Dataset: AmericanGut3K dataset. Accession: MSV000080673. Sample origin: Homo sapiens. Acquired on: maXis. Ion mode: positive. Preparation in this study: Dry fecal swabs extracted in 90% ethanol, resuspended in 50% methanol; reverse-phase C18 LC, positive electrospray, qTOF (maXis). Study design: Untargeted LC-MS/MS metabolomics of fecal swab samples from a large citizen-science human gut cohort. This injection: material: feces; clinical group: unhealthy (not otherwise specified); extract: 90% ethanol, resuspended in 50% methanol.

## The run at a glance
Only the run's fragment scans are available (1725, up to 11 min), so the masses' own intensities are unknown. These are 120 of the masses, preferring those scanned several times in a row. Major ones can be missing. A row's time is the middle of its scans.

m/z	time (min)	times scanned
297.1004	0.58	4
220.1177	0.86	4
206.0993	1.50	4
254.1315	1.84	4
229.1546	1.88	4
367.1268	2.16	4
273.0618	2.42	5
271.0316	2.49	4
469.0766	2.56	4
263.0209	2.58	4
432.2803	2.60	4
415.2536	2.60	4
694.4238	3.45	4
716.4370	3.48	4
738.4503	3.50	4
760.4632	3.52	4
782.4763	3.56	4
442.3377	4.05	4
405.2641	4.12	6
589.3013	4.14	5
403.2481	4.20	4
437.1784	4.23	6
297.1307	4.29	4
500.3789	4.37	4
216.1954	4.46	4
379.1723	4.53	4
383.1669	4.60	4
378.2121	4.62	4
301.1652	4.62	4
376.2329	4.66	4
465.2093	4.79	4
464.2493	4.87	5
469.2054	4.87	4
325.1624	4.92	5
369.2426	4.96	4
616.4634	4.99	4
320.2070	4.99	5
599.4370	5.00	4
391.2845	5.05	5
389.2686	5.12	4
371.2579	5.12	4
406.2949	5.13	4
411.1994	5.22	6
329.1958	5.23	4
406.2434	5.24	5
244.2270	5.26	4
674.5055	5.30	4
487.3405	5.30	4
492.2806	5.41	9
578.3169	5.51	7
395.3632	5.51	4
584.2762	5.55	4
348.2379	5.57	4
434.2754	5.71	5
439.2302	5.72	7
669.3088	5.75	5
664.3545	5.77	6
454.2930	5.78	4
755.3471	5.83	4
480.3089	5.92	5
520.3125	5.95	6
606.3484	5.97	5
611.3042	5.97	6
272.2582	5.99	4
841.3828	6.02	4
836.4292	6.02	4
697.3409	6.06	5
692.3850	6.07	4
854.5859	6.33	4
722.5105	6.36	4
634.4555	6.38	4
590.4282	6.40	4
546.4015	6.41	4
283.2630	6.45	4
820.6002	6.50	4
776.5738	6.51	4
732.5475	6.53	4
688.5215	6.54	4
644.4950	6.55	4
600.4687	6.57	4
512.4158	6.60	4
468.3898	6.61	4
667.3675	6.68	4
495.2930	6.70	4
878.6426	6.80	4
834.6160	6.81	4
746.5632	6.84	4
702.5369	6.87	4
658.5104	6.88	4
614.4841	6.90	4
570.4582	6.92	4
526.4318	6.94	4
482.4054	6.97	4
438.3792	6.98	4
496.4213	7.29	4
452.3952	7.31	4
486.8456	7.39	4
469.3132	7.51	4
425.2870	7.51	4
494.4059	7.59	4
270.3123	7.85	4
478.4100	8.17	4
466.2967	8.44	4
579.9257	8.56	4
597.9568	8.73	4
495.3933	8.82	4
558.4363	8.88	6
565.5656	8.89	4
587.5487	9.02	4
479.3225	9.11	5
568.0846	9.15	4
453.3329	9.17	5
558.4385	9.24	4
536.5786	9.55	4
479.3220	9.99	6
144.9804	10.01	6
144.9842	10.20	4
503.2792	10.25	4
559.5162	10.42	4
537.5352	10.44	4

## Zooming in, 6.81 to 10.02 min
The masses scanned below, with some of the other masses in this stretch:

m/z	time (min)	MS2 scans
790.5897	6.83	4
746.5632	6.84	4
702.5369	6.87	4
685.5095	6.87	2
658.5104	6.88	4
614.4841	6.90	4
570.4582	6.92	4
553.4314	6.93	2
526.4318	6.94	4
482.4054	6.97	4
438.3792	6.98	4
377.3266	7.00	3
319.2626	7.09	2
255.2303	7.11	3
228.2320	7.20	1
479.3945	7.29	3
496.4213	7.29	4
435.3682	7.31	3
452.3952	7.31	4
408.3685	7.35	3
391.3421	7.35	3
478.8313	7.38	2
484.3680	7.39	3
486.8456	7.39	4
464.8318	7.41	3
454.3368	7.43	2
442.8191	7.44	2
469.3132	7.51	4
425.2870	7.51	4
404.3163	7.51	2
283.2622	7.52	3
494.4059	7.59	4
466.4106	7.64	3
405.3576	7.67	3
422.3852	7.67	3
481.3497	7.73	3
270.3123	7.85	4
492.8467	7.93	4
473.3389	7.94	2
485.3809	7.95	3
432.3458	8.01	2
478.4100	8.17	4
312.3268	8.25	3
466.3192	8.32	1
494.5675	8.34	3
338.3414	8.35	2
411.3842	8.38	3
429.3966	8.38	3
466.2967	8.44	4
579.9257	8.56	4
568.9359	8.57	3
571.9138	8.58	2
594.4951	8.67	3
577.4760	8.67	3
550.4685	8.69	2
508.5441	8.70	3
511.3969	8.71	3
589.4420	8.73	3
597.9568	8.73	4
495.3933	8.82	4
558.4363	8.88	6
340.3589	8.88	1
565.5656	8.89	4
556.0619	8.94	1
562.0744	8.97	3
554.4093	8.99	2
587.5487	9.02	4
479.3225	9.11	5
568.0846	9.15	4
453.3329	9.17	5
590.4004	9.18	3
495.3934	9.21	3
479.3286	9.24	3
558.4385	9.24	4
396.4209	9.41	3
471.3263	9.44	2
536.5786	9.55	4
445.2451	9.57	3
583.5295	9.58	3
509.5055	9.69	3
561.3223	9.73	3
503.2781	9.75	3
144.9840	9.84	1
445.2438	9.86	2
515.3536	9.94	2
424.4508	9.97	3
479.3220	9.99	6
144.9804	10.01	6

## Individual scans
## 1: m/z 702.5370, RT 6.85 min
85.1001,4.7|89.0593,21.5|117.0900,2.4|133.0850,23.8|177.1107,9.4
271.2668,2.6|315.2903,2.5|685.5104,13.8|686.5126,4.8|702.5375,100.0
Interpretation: [M+NH4]+ of C35H72O12; a weak lead is CCCCCCCCCCCCCOCCOCCOCCOCCOCCOCCOCCOCCOCCOCCOCCO or something close to it. Likely class: Organooxygen compounds.
Assigned peaks:
  702.5375 C35H76NO12+ precursor
  685.5104 C35H73O12+ (loss of NH3)
  315.2903 C19H39O3+
  133.0850 C6H13O3+
  117.0900 C6H13O2+
  89.0593 C4H9O2+
  85.1001 C6H13+
Candidates for C35H72O12 [M+NH4]+, with the chance of each:
  CCCCCCCCCCCCCOCCOCCOCCOCCOCCOCCOCCOCCOCCOCCOCCO, p=41%
  CC(C)CCCCCCCCCCOCCOCCOCCOCCOCCOCCOCCOCCOCCOCCOCCO, p=7%
  something else, p=52%

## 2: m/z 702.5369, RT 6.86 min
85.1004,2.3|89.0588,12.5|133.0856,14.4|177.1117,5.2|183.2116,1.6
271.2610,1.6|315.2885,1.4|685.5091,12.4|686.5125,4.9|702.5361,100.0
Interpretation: [M+NH4]+ of C35H72O12; a weak lead is CCCCCCCCCCCCCOCCOCCOCCOCCOCCOCCOCCOCCOCCOCCOCCO or something close to it. Likely class: Organooxygen compounds.
Assigned peaks:
  702.5361 C35H76NO12+ precursor
  685.5091 C35H73O12+ (loss of NH3)
  315.2885 C19H39O3+
  271.2610 C17H35O2+
  133.0856 C6H13O3+
  89.0588 C4H9O2+
  85.1004 C6H13+
Candidates for C35H72O12 [M+NH4]+, with the chance of each:
  CCCCCCCCCCCCCOCCOCCOCCOCCOCCOCCOCCOCCOCCOCCOCCO, p=41%
  CC(C)CCCCCCCCCCOCCOCCOCCOCCOCCOCCOCCOCCOCCOCCOCCO, p=7%
  something else, p=52%

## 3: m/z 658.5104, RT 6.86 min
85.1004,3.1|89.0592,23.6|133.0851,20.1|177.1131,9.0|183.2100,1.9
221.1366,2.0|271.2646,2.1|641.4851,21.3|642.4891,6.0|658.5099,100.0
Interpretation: [M+NH4]+ of C33H68O11; a weak lead is C13-Alcohol-10-ethoxylate, CCCCCCCCCCCCCOCCOCCOCCOCCOCCOCCOCCOCCOCCOCCO or something close to it. Likely class: Organooxygen compounds.
Assigned peaks:
  658.5099 C33H72NO11+ precursor
  641.4851 C33H69O11+ (loss of NH3)
  221.1366 C10H21O5+
  183.2100 C13H27+
  133.0851 C6H13O3+
  89.0592 C4H9O2+
  85.1004 C6H13+
Candidates for C33H68O11 [M+NH4]+, with the chance of each:
  C13-Alcohol-10-ethoxylate, CCCCCCCCCCCCCOCCOCCOCCOCCOCCOCCOCCOCCOCCOCCO, p=40%
  CC(C)CCCCCCCCCCOCCOCCOCCOCCOCCOCCOCCOCCOCCOCCO, p=7%
  something else, p=53%

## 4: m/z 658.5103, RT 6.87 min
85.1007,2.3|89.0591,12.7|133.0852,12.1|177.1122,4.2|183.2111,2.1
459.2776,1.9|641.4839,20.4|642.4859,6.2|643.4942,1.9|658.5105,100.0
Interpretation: [M+NH4]+ of C33H68O11; a weak lead is C13-Alcohol-10-ethoxylate, CCCCCCCCCCCCCOCCOCCOCCOCCOCCOCCOCCOCCOCCOCCO or something close to it. Likely class: Organooxygen compounds.
Assigned peaks:
  658.5105 C33H72NO11+ precursor
  641.4839 C33H69O11+ (loss of NH3)
  459.2776 C20H43O11+ (loss of C13H29N)
  183.2111 C13H27+
  133.0852 C6H13O3+
  89.0591 C4H9O2+
  85.1007 C6H13+
Candidates for C33H68O11 [M+NH4]+, with the chance of each:
  C13-Alcohol-10-ethoxylate, CCCCCCCCCCCCCOCCOCCOCCOCCOCCOCCOCCOCCOCCOCCO, p=40%
  CC(C)CCCCCCCCCCOCCOCCOCCOCCOCCOCCOCCOCCOCCOCCO, p=7%
  something else, p=53%

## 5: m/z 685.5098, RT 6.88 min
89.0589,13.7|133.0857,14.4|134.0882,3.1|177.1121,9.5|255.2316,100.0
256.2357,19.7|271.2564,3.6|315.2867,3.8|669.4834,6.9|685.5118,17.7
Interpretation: Appears at about the same time as scan 1, and together they fit one molecule, C35H72O12, as [M+NH4]+ there and [M+H]+ here. The ion is then C35H73O12+.
Assigned peaks:
  685.5118 C35H73O12+ precursor
  255.2316 C16H31O2+
  133.0857 C6H13O3+
  89.0589 C4H9O2+
Candidates for C35H72O12 [M+H]+, with the chance of each:
  CCCCCCCCCCCCCOCCOCCOCCOCCOCCOCCOCCOCCOCCOCCOCCO, p=32%
  something else, p=68%

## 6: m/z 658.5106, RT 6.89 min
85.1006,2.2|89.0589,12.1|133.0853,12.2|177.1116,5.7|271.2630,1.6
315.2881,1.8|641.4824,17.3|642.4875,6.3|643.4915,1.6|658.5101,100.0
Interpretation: [M+NH4]+ of C33H68O11; a weak lead is C13-Alcohol-10-ethoxylate, CCCCCCCCCCCCCOCCOCCOCCOCCOCCOCCOCCOCCOCCOCCO or something close to it. Likely class: Organooxygen compounds.
Assigned peaks:
  658.5101 C33H72NO11+ precursor
  641.4824 C33H69O11+ (loss of NH3)
  315.2881 C19H39O3+
  271.2630 C17H35O2+
  133.0853 C6H13O3+
  89.0589 C4H9O2+
  85.1006 C6H13+
Candidates for C33H68O11 [M+NH4]+, with the chance of each:
  C13-Alcohol-10-ethoxylate, CCCCCCCCCCCCCOCCOCCOCCOCCOCCOCCOCCOCCOCCOCCO, p=40%
  CC(C)CCCCCCCCCCOCCOCCOCCOCCOCCOCCOCCOCCOCCOCCO, p=7%
  something else, p=53%

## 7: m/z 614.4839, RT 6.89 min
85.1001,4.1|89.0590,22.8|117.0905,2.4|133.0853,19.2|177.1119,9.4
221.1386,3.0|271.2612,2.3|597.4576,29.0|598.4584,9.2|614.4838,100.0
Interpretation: [M+NH4]+ of C31H64O10; a weak lead is CCCCCCCCCCCCCOCCOCCOCCOCCOCCOCCOCCOCCOCCO or something close to it. Likely class: Organooxygen compounds.
Assigned peaks:
  614.4838 C31H68NO10+ precursor
  597.4576 C31H65O10+ (loss of NH3)
  271.2612 C17H35O2+
  221.1386 C10H21O5+
  133.0853 C6H13O3+
  117.0905 C6H13O2+
  89.0590 C4H9O2+
  85.1001 C6H13+
Candidates for C31H64O10 [M+NH4]+, with the chance of each:
  CCCCCCCCCCCCCOCCOCCOCCOCCOCCOCCOCCOCCOCCO, p=37%
  CC(C)CCCCCCCCCCOCCOCCOCCOCCOCCOCCOCCOCCOCCO, p=6%
  CCCCCCCCCCC(C)COCCOCCOCCOCCOCCOCCOCCOCCOCCO, p=4%
  something else, p=53%

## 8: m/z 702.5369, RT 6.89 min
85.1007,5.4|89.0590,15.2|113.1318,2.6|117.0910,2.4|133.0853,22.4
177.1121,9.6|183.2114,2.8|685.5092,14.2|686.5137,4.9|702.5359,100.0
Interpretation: [M+NH4]+ of C35H72O12; a weak lead is CCCCCCCCCCCCCOCCOCCOCCOCCOCCOCCOCCOCCOCCOCCOCCO or something close to it. Likely class: Organooxygen compounds.
Assigned peaks:
  702.5359 C35H76NO12+ precursor
  685.5092 C35H73O12+ (loss of NH3)
  183.2114 C13H27+
  133.0853 C6H13O3+
  117.0910 C6H13O2+
  113.1318 C8H17+
  89.0590 C4H9O2+
  85.1007 C6H13+
Candidates for C35H72O12 [M+NH4]+, with the chance of each:
  CCCCCCCCCCCCCOCCOCCOCCOCCOCCOCCOCCOCCOCCOCCOCCO, p=41%
  CC(C)CCCCCCCCCCOCCOCCOCCOCCOCCOCCOCCOCCOCCOCCOCCO, p=7%
  something else, p=52%

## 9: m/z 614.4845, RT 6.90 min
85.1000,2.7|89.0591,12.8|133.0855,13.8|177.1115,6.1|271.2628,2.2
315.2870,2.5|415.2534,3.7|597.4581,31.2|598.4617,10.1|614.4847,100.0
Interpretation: [M+NH4]+ of C31H64O10; a weak lead is CCCCCCCCCCCCCOCCOCCOCCOCCOCCOCCOCCOCCOCCO or something close to it. Likely class: Organooxygen compounds.
Assigned peaks:
  614.4847 C31H68NO10+ precursor
  597.4581 C31H65O10+ (loss of NH3)
  415.2534 C18H39O10+ (loss of C13H29N)
  315.2870 C19H39O3+
  271.2628 C17H35O2+
  133.0855 C6H13O3+
  89.0591 C4H9O2+
  85.1000 C6H13+
Candidates for C31H64O10 [M+NH4]+, with the chance of each:
  CCCCCCCCCCCCCOCCOCCOCCOCCOCCOCCOCCOCCOCCO, p=37%
  CC(C)CCCCCCCCCCOCCOCCOCCOCCOCCOCCOCCOCCOCCO, p=6%
  CCCCCCCCCCC(C)COCCOCCOCCOCCOCCOCCOCCOCCOCCO, p=4%
  something else, p=53%

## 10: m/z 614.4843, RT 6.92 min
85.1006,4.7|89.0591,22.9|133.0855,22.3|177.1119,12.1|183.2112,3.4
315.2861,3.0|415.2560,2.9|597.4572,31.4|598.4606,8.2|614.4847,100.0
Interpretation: [M+NH4]+ of C31H64O10; a weak lead is CCCCCCCCCCCCCOCCOCCOCCOCCOCCOCCOCCOCCOCCO or something close to it. Likely class: Organooxygen compounds.
Assigned peaks:
  614.4847 C31H68NO10+ precursor
  597.4572 C31H65O10+ (loss of NH3)
  183.2112 C13H27+
  133.0855 C6H13O3+
  89.0591 C4H9O2+
  85.1006 C6H13+
Candidates for C31H64O10 [M+NH4]+, with the chance of each:
  CCCCCCCCCCCCCOCCOCCOCCOCCOCCOCCOCCOCCOCCO, p=37%
  CC(C)CCCCCCCCCCOCCOCCOCCOCCOCCOCCOCCOCCOCCO, p=6%
  CCCCCCCCCCC(C)COCCOCCOCCOCCOCCOCCOCCOCCOCCO, p=4%
  something else, p=53%

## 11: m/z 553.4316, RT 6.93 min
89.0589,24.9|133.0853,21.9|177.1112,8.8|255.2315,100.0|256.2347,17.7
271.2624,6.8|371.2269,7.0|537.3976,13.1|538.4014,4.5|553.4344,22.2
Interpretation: C29H61O9+; most likely C29H60O9 as [M+H]+. No structure assigned. Likely class: Organooxygen compounds.
Assigned peaks:
  553.4344 C29H61O9+ precursor
  537.3976 C28H57O9+ (loss of CH4)
  371.2269 C16H35O9+ (loss of C13H26)
  271.2624 C17H35O2+
  255.2315 C16H31O2+
  133.0853 C6H13O3+
  89.0589 C4H9O2+
Candidates for C29H60O9 [M+H]+, with the chance of each:
  CCCCCCCCCCCCCOCCOCCOCCOCCOCCOCCOCCOCCO, p=42%
  something else, p=58%

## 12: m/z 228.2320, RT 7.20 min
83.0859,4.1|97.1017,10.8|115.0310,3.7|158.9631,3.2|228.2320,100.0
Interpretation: The ion is C14H30NO+.
Assigned peaks:
  228.2320 C14H30NO+ precursor
  97.1017 C7H13+ (loss of C7H17NO)
  83.0859 C6H11+ (loss of C8H19NO)

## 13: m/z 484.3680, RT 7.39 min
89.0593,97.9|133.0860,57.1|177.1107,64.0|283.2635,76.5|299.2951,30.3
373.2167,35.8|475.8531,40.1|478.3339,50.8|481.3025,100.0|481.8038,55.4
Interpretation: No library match. No formula scored well. By mass alone: 133.0860 C6H13O3+, 89.0593 C4H9O2+. Often a marker: 133.0860 (polyethylene glycol unit), 89.0593 (polyethylene glycol unit); isomers are possible.

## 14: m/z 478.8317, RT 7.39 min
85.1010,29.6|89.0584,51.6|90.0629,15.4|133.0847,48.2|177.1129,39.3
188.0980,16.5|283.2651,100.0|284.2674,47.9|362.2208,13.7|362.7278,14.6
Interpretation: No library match. No formula scored well. By mass alone: 85.1010 C6H13+.

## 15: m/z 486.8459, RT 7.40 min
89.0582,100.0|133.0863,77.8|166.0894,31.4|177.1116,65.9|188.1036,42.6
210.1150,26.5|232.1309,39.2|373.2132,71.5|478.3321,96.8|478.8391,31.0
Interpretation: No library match. No formula scored well. By mass alone: 133.0863 C6H13O3+. Often a marker: 133.0863 (polyethylene glycol unit); isomers are possible.

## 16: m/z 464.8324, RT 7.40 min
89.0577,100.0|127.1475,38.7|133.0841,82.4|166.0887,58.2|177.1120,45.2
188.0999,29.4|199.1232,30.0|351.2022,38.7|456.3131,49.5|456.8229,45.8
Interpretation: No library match. No formula scored well. By mass alone: 127.1475 C9H19+.

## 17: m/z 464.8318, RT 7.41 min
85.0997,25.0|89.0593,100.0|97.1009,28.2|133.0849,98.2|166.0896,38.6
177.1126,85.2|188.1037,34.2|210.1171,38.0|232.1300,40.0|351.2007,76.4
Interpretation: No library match. No formula scored well. By mass alone: 97.1009 C7H13+, 89.0593 C4H9O2+. Often a marker: 89.0593 (polyethylene glycol unit); isomers are possible.

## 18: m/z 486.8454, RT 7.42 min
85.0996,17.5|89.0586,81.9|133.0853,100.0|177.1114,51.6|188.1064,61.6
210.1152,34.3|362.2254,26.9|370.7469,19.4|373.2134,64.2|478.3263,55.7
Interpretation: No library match. No formula scored well. By mass alone: 89.0586 C4H9O2+. Often a marker: 89.0586 (polyethylene glycol unit); isomers are possible.

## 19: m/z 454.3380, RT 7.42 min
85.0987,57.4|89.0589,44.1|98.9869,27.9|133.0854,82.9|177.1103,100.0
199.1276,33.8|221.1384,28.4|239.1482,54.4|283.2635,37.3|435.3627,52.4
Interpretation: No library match. No formula scored well. By mass alone: 89.0589 C4H9O2+. Often a marker: 89.0589 (polyethylene glycol unit); isomers are possible.

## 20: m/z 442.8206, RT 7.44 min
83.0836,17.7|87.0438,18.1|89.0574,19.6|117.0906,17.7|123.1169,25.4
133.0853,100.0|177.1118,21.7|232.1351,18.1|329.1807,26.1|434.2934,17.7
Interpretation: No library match. No formula scored well. By mass alone: 123.1169 C9H15+, 87.0438 C4H7O2+.

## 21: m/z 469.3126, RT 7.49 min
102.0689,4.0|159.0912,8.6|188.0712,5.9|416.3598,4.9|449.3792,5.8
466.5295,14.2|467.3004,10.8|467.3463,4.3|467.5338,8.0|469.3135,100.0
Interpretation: Tentative composition C26H45O7+. This scan alone may not settle the call.

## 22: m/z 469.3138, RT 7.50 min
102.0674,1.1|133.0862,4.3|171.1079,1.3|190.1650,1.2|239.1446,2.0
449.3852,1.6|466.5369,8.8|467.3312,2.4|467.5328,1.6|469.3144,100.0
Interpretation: Tentative composition C26H45O7+. This scan alone may not settle the call.

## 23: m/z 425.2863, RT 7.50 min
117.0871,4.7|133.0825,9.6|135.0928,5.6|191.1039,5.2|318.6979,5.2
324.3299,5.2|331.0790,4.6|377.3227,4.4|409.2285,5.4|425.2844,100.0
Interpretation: Tentative composition C22H42NaO6+.

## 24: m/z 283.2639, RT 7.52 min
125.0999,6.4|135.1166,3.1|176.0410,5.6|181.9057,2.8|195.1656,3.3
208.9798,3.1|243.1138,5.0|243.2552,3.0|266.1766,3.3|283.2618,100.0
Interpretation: Tentative composition C18H35O2+. This scan alone may not settle the call.

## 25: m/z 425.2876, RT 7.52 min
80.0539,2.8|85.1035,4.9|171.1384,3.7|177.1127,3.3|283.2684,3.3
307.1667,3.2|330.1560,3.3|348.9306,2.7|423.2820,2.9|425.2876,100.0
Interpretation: Tentative composition C22H42NaO6+. This scan alone may not settle the call.

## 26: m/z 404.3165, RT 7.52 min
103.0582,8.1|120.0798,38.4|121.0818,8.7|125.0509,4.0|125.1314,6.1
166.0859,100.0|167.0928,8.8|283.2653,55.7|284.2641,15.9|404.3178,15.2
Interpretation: [M+H]+ of C25H41NO3; a weak lead is Phe-C16:0, CCCCCCCCCCCCCCCC(=O)NC(Cc1ccccc1)C(=O)O or something close to it. This scan alone may not settle the call.
Assigned peaks:
  404.3178 C25H42NO3+ precursor
  166.0859 C9H12NO2+
  125.1314 C9H17+
  120.0798 C8H10N+
Candidates for C25H41NO3 [M+H]+, with the chance of each:
  Phe-C16:0, CCCCCCCCCCCCCCCC(=O)NC(Cc1ccccc1)C(=O)O, p=39%
  something else, p=61%

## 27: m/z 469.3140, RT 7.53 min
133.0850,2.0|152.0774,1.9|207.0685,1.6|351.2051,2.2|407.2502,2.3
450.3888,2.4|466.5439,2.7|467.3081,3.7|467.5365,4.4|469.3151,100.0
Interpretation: Tentative composition C26H45O7+. This scan alone may not settle the call.

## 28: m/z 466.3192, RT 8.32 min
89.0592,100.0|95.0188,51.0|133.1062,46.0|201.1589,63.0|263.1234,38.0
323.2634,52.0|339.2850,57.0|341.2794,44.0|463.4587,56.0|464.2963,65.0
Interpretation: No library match. No formula scored well. By mass alone: 89.0592 C4H9O2+. Often a marker: 89.0592 (polyethylene glycol unit); isomers are possible.

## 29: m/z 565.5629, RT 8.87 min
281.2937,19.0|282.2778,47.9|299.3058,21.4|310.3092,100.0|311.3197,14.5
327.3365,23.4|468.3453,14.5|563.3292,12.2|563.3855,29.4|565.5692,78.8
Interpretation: [M+H]+ of C36H72N2O2; probably N-[2-(hexadecanoylamino)ethyl]octadecanamide, CCCCCCCCCCCCCCCCCC(=O)NCCNC(=O)CCCCCCCCCCCCCCC or a near isomer. Likely class: Fatty Acyls. This scan alone may not settle the call.
Assigned peaks:
  565.5692 C36H73N2O2+ precursor
  327.3365 C20H43N2O+
  310.3092 C20H40NO+
  299.3058 C18H39N2O+
  282.2778 C18H36NO+
  281.2937 C18H37N2+

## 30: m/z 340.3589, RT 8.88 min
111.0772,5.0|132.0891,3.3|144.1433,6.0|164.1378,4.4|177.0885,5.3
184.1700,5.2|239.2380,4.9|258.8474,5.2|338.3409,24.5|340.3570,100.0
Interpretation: Tentative composition C22H46NO+. This scan alone may not settle the call.

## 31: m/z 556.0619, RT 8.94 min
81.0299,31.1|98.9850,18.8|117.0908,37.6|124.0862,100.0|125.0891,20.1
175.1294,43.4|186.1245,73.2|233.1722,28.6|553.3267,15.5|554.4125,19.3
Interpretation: Tentative composition C22H18Cl2F6N3O3+.
Assigned peaks:
  175.1294 C10H17F2+
  124.0862 C6H10N3+
  117.0908 C6H13O2+
  98.9850 CH4ClO3+
Candidates for C22H17Cl2F6N3O3 [M+H]+, with the chance of each:
  Fluralaner, Cc1cc(C2=NOC(c3cc(Cl)cc(Cl)c3)(C(F)(F)F)C2)ccc1C(=O)NCC(O)=NCC(F)(F)F, p=25%
  something else, p=75%

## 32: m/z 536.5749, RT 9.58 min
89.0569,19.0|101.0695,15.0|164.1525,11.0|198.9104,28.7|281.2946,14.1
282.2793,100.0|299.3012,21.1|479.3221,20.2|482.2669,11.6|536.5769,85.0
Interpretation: Tentative composition C36H74NO+. This scan alone may not settle the call.

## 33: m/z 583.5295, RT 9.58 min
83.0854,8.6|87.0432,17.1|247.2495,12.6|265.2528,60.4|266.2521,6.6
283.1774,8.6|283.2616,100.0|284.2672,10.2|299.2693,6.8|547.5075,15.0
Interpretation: C36H71O5+; most likely C36H70O5 as [M+H]+. No structure assigned. Likely class: Fatty Acyls.
Assigned peaks:
  547.5075 C36H67O3+ (loss of 2 H2O)
  283.2616 C18H35O2+
  265.2528 C18H33O+
  87.0432 C4H7O2+
  83.0854 C6H11+
Candidates for C36H70O5 [M+H]+, with the chance of each:
  2-(2-hexadecanoyloxyethoxy)ethyl hexadecanoate, CCCCCCCCCCCCCCCC(=O)OCCOCCOC(=O)CCCCCCCCCCCCCCC, p=18%
  12-(12-hydroxyoctadecanoyloxy)octadecanoic acid, CCCCCCC(O)CCCCCCCCCCC(=O)OC(CCCCCC)CCCCCCCCCCC(=O)O, p=17%
  12-(7-hydroxyoctadecanoyloxy)octadecanoic acid, CCCCCCCCCCCC(O)CCCCCC(=O)OC(CCCCCC)CCCCCCCCCCC(=O)O, p=4%
  something else, p=61%

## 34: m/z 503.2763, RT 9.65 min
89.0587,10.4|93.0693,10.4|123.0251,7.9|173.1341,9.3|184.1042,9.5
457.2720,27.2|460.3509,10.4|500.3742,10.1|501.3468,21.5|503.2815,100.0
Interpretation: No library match. No formula scored well. Precursor loses CH2O2 to 457.2720. By mass alone: 93.0693 C7H9+, 89.0587 C4H9O2+. Often a marker: 89.0587 (polyethylene glycol unit); isomers are possible.

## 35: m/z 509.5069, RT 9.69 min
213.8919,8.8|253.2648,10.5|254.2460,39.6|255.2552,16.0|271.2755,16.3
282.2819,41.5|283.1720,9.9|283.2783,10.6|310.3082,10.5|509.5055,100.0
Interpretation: Tentative composition C32H65N2O2+. This scan alone may not settle the call.

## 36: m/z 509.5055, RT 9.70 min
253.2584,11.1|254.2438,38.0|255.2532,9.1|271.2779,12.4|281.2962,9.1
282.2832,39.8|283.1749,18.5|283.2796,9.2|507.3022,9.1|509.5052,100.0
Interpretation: Tentative composition C32H65N2O2+. This scan alone may not settle the call.

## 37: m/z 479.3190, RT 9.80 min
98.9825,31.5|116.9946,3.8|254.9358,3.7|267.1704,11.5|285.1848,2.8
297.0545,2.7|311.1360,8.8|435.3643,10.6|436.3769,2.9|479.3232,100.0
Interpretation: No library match. No formula scored well.

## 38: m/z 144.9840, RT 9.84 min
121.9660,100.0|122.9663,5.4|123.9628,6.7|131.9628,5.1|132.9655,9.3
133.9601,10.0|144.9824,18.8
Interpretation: Reads as inorganic or metal-containing ion.

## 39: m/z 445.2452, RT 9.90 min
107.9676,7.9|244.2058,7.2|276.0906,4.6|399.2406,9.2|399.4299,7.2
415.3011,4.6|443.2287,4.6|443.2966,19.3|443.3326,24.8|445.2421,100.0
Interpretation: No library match. No formula scored well. Precursor loses CH2O2 to 399.2406.

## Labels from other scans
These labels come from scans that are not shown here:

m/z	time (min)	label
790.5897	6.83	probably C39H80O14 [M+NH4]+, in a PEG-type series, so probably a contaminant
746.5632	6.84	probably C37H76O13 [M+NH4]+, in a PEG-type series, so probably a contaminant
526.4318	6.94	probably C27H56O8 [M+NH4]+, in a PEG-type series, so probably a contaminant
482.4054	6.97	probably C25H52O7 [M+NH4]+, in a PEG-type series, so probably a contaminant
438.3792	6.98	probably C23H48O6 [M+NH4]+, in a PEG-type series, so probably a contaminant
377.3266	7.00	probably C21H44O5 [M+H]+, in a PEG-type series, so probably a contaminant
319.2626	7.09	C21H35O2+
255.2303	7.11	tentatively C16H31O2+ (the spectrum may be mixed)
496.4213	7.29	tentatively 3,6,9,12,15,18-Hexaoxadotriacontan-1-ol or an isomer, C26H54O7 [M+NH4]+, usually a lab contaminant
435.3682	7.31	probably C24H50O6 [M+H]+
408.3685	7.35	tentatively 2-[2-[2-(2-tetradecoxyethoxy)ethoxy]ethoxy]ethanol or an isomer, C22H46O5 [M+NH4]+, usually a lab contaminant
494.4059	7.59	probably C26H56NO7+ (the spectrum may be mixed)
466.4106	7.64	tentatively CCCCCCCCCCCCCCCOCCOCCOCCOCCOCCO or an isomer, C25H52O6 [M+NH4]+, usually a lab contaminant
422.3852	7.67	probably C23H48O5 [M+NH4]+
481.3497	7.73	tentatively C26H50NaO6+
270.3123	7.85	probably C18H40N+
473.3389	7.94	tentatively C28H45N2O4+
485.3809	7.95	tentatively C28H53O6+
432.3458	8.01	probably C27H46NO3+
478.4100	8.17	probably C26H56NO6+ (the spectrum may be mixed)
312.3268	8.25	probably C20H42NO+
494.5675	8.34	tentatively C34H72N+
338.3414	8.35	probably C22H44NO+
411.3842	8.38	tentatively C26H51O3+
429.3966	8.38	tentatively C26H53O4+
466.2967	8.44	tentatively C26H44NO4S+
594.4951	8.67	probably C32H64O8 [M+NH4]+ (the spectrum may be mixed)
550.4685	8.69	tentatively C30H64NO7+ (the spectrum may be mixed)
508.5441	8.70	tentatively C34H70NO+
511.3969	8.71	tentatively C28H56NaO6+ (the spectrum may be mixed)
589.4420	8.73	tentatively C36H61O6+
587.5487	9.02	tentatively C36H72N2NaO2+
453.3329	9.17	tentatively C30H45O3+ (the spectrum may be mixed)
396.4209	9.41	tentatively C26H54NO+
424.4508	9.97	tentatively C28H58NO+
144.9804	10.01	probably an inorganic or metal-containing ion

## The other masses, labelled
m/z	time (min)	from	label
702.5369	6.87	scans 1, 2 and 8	tentatively CCCCCCCCCCCCCOCCOCCOCCOCCOCCOCCOCCOCCOCCOCCOCCO or an isomer, C35H72O12 [M+NH4]+, usually a lab contaminant
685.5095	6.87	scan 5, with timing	probably [M+H]+ of the molecule that gives 702.5369 (C35H72O12), usually a lab contaminant
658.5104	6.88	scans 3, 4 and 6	tentatively C13-Alcohol-10-ethoxylate or an isomer, C33H68O11 [M+NH4]+, usually a lab contaminant
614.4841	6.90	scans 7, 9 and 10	tentatively CCCCCCCCCCCCCOCCOCCOCCOCCOCCOCCOCCOCCOCCO or an isomer, C31H64O10 [M+NH4]+, usually a lab contaminant
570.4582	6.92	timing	probably [M+NH4]+ of the molecule that gives 553.4314 (C29H60O9), in a PEG-type series, so probably a contaminant
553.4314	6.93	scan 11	probably C29H60O9 [M+H]+, in a PEG-type series, so probably a contaminant
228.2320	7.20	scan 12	C14H30NO+
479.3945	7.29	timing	probably [M+H]+ of the molecule that gives 496.4213 (tentatively 3,6,9,12,15,18-Hexaoxadotriacontan-1-ol or an isomer), usually a lab contaminant
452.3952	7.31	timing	probably [M+NH4]+ of the molecule that gives 435.3682 (C24H50O6)
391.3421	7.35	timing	probably [M+H]+ of the molecule that gives 408.3685 (C22H46O5), usually a lab contaminant
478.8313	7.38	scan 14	unknown
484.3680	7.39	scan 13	unknown
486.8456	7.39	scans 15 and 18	unknown
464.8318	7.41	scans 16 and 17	unknown
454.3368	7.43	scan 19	unknown
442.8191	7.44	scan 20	unknown
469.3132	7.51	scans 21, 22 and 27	tentatively C26H45O7+
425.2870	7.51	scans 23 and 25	tentatively C22H42NaO6+
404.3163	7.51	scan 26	tentatively Phe-C16:0 or an isomer, C25H41NO3 [M+H]+
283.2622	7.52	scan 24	tentatively C18H35O2+
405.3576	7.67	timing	probably [M+H]+ of the molecule that gives 422.3852 (C23H48O5)
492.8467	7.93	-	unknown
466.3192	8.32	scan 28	unknown
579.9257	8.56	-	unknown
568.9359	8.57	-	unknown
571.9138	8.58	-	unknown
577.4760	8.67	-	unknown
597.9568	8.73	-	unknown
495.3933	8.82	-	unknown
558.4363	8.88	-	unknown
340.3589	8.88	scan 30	tentatively C22H46NO+
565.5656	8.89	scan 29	likely N-[2-(hexadecanoylamino)ethyl]octadecanamide or an isomer, C36H72N2O2 [M+H]+, usually a lab contaminant
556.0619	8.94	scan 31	tentatively C22H18Cl2F6N3O3+
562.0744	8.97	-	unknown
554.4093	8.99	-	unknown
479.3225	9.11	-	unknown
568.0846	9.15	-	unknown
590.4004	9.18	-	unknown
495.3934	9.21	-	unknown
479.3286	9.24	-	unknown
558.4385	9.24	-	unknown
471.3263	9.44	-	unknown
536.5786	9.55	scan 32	tentatively C36H74NO+
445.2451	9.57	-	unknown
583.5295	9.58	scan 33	probably C36H70O5 [M+H]+
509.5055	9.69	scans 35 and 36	tentatively C32H65N2O2+
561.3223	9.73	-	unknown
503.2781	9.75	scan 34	unknown
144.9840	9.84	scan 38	probably an inorganic or metal-containing ion
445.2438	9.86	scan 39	unknown
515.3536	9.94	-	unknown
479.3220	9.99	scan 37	unknown

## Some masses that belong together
- At 6.87 min, 2 masses probably come from one molecule, tentatively CCCCCCCCCCCCCOCCOCCOCCOCCOCCOCCOCCOCCOCCOCCOCCO or an isomer (C35H72O12), usually a lab contaminant: 702.5369 [M+NH4]+ and 685.5095 [M+H]+.
- At 6.93 min, 2 masses probably come from one molecule, C29H60O9, in a PEG-type series, so probably a contaminant: 553.4314 [M+H]+ and 570.4582 [M+NH4]+.
- At 7.29 min, 2 masses probably come from one molecule, tentatively 3,6,9,12,15,18-Hexaoxadotriacontan-1-ol or an isomer (C26H54O7), usually a lab contaminant: 496.4213 [M+NH4]+ and 479.3945 [M+H]+.
- At 7.31 min, 2 masses probably come from one molecule, C24H50O6: 435.3682 [M+H]+ and 452.3952 [M+NH4]+.
- At 7.35 min, 2 masses probably come from one molecule, tentatively 2-[2-[2-(2-tetradecoxyethoxy)ethoxy]ethoxy]ethanol or an isomer (C22H46O5), usually a lab contaminant: 408.3685 [M+NH4]+ and 391.3421 [M+H]+.
- At 7.67 min, 2 masses probably come from one molecule, C23H48O5: 422.3852 [M+NH4]+ and 405.3576 [M+H]+.